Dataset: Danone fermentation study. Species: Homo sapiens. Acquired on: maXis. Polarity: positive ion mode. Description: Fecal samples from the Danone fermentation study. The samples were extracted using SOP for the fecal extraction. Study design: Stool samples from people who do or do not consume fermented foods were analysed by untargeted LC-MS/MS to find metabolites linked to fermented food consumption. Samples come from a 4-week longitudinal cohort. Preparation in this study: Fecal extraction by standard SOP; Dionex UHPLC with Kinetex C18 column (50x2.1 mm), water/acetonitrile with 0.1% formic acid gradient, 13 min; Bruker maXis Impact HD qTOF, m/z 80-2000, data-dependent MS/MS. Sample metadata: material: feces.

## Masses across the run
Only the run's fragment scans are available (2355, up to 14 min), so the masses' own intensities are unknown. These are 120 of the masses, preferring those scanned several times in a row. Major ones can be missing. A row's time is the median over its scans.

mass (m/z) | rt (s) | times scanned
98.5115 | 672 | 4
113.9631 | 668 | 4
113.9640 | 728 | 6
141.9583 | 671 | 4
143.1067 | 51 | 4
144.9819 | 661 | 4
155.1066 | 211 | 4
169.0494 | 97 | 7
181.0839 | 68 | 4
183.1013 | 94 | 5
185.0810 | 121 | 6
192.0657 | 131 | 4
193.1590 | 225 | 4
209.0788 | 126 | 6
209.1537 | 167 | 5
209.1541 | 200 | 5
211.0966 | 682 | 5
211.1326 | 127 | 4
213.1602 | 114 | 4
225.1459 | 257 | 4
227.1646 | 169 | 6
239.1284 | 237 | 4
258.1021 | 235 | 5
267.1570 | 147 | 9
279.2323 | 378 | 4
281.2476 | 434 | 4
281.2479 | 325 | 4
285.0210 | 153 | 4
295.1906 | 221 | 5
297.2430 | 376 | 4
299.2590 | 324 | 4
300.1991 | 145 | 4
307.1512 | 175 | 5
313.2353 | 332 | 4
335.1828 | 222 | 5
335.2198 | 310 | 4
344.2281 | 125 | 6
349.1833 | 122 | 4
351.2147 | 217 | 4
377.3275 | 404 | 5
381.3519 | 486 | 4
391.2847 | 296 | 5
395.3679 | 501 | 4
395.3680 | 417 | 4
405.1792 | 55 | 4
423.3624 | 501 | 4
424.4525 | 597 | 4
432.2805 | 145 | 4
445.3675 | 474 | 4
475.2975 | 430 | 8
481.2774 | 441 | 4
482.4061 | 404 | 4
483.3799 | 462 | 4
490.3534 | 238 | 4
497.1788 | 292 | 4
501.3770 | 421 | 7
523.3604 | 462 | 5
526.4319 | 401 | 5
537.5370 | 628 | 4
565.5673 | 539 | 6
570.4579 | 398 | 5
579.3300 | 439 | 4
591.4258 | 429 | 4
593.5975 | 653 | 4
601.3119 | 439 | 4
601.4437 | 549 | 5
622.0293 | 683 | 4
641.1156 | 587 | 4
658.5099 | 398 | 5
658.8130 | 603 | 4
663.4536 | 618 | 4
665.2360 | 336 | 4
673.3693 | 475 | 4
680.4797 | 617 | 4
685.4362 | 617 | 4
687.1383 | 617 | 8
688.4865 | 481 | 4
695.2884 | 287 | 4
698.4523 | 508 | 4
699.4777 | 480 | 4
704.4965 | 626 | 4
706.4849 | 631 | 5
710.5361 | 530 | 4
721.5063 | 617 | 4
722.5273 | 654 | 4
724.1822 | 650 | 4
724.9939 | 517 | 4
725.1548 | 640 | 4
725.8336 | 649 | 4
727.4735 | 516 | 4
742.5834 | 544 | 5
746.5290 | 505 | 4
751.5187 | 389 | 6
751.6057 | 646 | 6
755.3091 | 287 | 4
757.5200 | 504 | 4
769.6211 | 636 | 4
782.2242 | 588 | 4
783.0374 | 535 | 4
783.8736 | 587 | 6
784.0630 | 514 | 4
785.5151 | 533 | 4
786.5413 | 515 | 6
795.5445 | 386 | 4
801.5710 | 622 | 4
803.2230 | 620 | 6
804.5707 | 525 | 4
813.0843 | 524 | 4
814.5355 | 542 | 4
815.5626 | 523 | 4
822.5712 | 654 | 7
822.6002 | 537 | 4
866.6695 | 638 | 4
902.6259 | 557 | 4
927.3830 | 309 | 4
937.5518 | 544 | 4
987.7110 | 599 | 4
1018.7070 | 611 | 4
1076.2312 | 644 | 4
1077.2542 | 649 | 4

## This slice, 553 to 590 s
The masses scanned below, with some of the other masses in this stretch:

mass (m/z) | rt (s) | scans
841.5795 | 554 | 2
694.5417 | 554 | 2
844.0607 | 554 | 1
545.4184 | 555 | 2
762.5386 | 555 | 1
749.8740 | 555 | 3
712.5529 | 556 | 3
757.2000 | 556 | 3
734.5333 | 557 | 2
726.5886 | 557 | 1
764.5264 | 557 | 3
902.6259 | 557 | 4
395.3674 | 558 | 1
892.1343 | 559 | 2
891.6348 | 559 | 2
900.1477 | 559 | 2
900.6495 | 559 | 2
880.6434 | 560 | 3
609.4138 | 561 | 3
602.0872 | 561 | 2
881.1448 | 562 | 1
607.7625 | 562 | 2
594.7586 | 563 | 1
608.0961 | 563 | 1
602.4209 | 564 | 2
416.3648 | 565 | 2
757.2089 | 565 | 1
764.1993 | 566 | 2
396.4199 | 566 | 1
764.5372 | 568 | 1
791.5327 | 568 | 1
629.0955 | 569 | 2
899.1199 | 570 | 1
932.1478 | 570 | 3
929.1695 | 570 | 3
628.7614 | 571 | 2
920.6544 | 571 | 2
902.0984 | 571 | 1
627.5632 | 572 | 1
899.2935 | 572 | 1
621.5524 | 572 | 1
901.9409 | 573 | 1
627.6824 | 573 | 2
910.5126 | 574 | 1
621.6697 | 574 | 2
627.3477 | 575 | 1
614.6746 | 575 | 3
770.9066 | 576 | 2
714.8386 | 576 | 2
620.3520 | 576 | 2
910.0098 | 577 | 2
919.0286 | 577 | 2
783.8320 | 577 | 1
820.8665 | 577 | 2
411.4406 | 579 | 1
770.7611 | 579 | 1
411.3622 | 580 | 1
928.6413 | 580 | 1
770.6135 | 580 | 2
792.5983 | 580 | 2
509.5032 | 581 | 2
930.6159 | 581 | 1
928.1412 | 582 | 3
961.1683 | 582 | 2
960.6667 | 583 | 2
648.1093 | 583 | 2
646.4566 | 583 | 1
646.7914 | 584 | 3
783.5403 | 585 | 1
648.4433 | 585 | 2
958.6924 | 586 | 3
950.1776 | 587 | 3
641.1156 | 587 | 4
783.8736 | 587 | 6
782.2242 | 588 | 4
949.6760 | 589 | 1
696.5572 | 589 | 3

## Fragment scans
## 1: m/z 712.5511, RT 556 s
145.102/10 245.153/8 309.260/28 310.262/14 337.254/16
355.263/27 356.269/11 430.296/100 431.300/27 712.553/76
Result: C44H74NO6+; most likely C44H73NO6 as [M+H]+. No structure assigned. This scan alone may not settle the call.
Peaks:
  245.153 C16H21O2+
  355.263 C24H35O2+
  430.296 C26H40NO4+
  712.553 precursor
Ranked candidates for C44H73NO6 [M+H]+:
  0.25 CCCCCC=CCC=CCCCCCCCC(=O)OC1CCC2(C)C(CCC3C2CC(O)C2(C)C(C(C)CCC(=O)NCC(=O)O)CCC32)C1
  0.75 something else

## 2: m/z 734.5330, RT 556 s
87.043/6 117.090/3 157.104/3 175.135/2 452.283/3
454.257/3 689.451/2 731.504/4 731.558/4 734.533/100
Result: Appears at about the same time as scan 1, and together they fit one molecule, C44H73NO6, as [M+H]+ there and [M+Na]+ here. So this ion is probably C44H73NNaO6+.

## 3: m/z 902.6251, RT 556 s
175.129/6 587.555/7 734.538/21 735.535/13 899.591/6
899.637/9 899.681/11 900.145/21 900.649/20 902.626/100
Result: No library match. No confident formula.

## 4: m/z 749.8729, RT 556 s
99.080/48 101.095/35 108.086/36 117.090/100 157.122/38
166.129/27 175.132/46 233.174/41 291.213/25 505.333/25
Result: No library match. No confident formula. Low-mass fragments fit 157.122 C9H17O2+, 99.080 C6H11O+.

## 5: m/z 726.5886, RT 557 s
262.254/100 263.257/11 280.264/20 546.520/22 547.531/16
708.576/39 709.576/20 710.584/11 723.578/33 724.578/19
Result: C42H80NO8+; most likely C42H79NO8 as [M+H]+. No structure assigned. Likely class: Sphingolipids. This scan alone may not settle the call.
Peaks:
  262.254 C18H32N+
  280.264 C18H34NO+
  708.576 C42H78NO7+ (loss of H2O)

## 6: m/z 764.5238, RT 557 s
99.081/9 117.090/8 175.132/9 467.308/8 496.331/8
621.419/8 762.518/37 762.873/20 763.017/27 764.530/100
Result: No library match. No confident formula. Low-mass fragments fit 99.081 C6H11O+.

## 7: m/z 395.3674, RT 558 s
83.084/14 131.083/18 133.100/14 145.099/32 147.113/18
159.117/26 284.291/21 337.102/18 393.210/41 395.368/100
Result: Best ion formula, uncertain: C29H47+.

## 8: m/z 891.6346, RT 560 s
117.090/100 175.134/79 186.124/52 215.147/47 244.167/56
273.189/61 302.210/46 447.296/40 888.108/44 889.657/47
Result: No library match. No confident formula.

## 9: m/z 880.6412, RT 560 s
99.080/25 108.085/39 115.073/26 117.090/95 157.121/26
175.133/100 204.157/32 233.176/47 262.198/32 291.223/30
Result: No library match. No confident formula.

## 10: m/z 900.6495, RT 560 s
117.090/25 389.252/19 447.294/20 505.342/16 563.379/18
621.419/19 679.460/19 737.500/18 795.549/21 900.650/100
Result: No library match. No confident formula.

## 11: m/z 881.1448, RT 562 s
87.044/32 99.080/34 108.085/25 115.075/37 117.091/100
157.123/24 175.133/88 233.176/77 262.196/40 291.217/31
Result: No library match. No confident formula. Low-mass fragments fit 99.080 C6H11O+, 87.044 C4H7O2+.

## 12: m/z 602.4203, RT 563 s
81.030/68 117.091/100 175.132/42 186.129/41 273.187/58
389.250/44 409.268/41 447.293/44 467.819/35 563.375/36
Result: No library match. No confident formula.

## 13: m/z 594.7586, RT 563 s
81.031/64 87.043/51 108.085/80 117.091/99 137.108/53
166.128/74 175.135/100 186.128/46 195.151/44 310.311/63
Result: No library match. No confident formula. Low-mass fragments fit 117.091 C6H13O2+, 87.043 C4H7O2+.

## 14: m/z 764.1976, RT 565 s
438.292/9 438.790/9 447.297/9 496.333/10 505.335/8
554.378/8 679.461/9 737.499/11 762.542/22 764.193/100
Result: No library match. No confident formula.

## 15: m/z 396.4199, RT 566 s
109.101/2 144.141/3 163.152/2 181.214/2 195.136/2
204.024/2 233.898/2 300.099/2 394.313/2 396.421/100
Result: Best ion formula, uncertain: C26H54NO+. This scan alone may not settle the call.

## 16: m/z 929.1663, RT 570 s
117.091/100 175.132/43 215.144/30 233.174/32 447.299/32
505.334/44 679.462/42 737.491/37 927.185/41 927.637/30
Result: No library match. No confident formula. Low-mass fragments fit 117.091 C6H13O2+.

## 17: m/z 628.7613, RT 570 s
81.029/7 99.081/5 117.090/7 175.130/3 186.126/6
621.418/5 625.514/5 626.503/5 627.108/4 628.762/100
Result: Likely inorganic or metal-containing ion. This scan alone may not settle the call.

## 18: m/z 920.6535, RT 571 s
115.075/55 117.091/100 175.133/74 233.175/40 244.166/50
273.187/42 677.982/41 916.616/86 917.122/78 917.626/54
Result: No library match. No confident formula. Low-mass fragments fit 117.091 C6H13O2+.

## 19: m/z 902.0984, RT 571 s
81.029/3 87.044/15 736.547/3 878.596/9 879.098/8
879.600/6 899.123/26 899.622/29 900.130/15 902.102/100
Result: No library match. No confident formula. Low-mass fragments fit 87.044 C4H7O2+.

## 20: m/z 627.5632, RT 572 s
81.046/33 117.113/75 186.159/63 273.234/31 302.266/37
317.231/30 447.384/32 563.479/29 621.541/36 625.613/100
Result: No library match. No confident formula. Low-mass fragments fit 117.113 C4H13N4+.

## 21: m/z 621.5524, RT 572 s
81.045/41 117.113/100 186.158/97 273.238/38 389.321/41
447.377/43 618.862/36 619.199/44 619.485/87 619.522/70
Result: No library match. No confident formula. Low-mass fragments fit 117.113 C4H13N4+, 81.045 C4H5N2+.

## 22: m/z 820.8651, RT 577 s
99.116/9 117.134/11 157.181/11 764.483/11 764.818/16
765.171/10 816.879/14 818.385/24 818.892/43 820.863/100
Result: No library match. No confident formula. Low-mass fragments fit 99.116 C7H15+.

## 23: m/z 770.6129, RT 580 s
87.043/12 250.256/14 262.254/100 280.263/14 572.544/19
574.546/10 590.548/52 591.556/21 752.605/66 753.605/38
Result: The ion is C44H84NO9+. Likely class: Sphingolipids.
Peaks:
  87.043 C4H7O2+
  280.263 C18H34NO+
  574.546 C42H70+•
  590.548 C38H72NO3+
  752.605 C44H82NO8+ (loss of H2O)

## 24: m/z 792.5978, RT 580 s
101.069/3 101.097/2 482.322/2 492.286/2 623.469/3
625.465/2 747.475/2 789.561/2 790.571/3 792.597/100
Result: Best ion formula, uncertain: C44H83NNaO9+. Another ion of the same compound would help confirm this.

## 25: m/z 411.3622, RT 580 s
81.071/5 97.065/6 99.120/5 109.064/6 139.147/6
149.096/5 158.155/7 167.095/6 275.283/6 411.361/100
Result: Best ion formula, uncertain: C29H47O+. This scan alone may not settle the call.

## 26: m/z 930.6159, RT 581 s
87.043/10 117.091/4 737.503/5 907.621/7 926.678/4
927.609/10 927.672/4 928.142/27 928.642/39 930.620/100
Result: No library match. No confident formula. Low-mass fragments fit 117.091 C6H13O2+, 87.043 C4H7O2+.

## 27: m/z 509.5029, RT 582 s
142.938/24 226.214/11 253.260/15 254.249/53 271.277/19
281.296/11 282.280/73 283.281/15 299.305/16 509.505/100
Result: The ion is C32H65N2O2+. This scan alone may not settle the call.

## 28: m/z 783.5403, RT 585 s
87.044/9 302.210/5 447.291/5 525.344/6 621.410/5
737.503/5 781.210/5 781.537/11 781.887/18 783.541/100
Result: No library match. No confident formula. Low-mass fragments fit 87.044 C4H7O2+.

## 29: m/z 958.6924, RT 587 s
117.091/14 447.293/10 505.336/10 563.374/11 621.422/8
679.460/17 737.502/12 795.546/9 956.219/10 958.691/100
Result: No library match. No confident formula. Low-mass fragments fit 117.091 C6H13O2+.

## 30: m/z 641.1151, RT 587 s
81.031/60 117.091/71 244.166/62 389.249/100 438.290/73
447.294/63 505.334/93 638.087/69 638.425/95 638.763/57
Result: Best ion formula, uncertain: C30H25O16+. This scan alone may not settle the call. Much of the strong signal is not assigned to this ion.

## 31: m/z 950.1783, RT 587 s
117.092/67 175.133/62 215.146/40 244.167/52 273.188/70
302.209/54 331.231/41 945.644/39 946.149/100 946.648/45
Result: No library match. No confident formula.

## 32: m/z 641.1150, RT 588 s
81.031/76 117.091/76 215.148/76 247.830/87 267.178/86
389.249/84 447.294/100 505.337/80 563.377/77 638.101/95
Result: Best ion formula, uncertain: C30H25O16+. This scan alone may not settle the call. Much of the strong signal is not assigned to this ion.

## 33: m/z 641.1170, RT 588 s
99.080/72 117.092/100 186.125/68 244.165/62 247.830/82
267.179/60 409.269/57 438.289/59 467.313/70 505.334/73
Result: Best ion formula, uncertain: C30H25O16+. This scan alone may not settle the call. Much of the strong signal is not assigned to this ion.

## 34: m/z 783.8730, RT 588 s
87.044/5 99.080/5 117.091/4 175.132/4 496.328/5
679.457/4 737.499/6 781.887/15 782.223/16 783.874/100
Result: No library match. No confident formula. Low-mass fragments fit 117.091 C6H13O2+, 87.044 C4H7O2+.

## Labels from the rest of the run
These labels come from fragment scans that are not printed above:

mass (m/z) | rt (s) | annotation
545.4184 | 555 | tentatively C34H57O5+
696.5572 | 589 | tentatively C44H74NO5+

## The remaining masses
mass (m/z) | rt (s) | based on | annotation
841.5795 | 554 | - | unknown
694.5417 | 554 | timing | probably [M+H-H2O]+ of the molecule that gives 712.5529 (C44H73NO6)
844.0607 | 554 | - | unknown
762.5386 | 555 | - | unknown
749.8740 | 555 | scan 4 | unknown
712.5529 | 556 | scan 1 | probably C44H73NO6 [M+H]+
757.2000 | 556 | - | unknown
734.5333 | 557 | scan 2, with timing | probably [M+Na]+ of the molecule that gives 712.5529 (C44H73NO6)
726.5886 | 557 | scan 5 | probably C42H79NO8 [M+H]+
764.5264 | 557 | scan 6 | unknown
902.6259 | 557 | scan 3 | unknown
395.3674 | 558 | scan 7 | tentatively C29H47+
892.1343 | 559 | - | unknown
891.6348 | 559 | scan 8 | unknown
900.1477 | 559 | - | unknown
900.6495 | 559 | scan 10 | unknown
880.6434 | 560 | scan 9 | unknown
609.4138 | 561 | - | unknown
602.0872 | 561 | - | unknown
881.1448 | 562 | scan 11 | unknown
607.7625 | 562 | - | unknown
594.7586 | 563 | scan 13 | unknown
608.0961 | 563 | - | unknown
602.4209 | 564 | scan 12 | unknown
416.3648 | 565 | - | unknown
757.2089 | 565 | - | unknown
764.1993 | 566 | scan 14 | unknown
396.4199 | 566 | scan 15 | tentatively C26H54NO+
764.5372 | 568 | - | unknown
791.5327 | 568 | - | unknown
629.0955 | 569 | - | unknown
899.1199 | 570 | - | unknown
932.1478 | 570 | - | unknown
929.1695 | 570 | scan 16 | unknown
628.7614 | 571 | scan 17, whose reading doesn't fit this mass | unknown
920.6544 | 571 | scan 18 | unknown
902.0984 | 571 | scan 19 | unknown
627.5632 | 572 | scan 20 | unknown
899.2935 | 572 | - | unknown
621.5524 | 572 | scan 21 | unknown
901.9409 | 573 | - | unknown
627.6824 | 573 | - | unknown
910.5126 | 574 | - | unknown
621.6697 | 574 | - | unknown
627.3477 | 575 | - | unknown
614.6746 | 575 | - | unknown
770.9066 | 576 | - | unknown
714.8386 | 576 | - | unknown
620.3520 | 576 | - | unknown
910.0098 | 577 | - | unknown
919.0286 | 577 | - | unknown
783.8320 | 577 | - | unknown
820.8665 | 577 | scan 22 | unknown
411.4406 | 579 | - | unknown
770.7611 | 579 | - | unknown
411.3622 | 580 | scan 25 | tentatively C29H47O+
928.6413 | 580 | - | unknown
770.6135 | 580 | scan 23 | C44H84NO9+
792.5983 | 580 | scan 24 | tentatively C44H83NNaO9+
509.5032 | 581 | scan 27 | probably C32H65N2O2+
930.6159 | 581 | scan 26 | unknown
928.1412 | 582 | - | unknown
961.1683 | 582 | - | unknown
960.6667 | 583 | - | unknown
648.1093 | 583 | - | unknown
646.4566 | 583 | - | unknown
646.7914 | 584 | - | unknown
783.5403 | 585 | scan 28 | unknown
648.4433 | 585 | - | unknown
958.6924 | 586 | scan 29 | unknown
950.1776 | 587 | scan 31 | unknown
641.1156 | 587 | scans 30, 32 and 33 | tentatively C30H25O16+ (the spectrum may be mixed)
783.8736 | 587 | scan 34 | unknown
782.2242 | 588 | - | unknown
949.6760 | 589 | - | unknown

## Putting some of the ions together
- At 556 s, 3 masses probably come from one molecule, C44H73NO6: 712.5529 [M+H]+, 734.5333 [M+Na]+ and 694.5417 [M+H-H2O]+.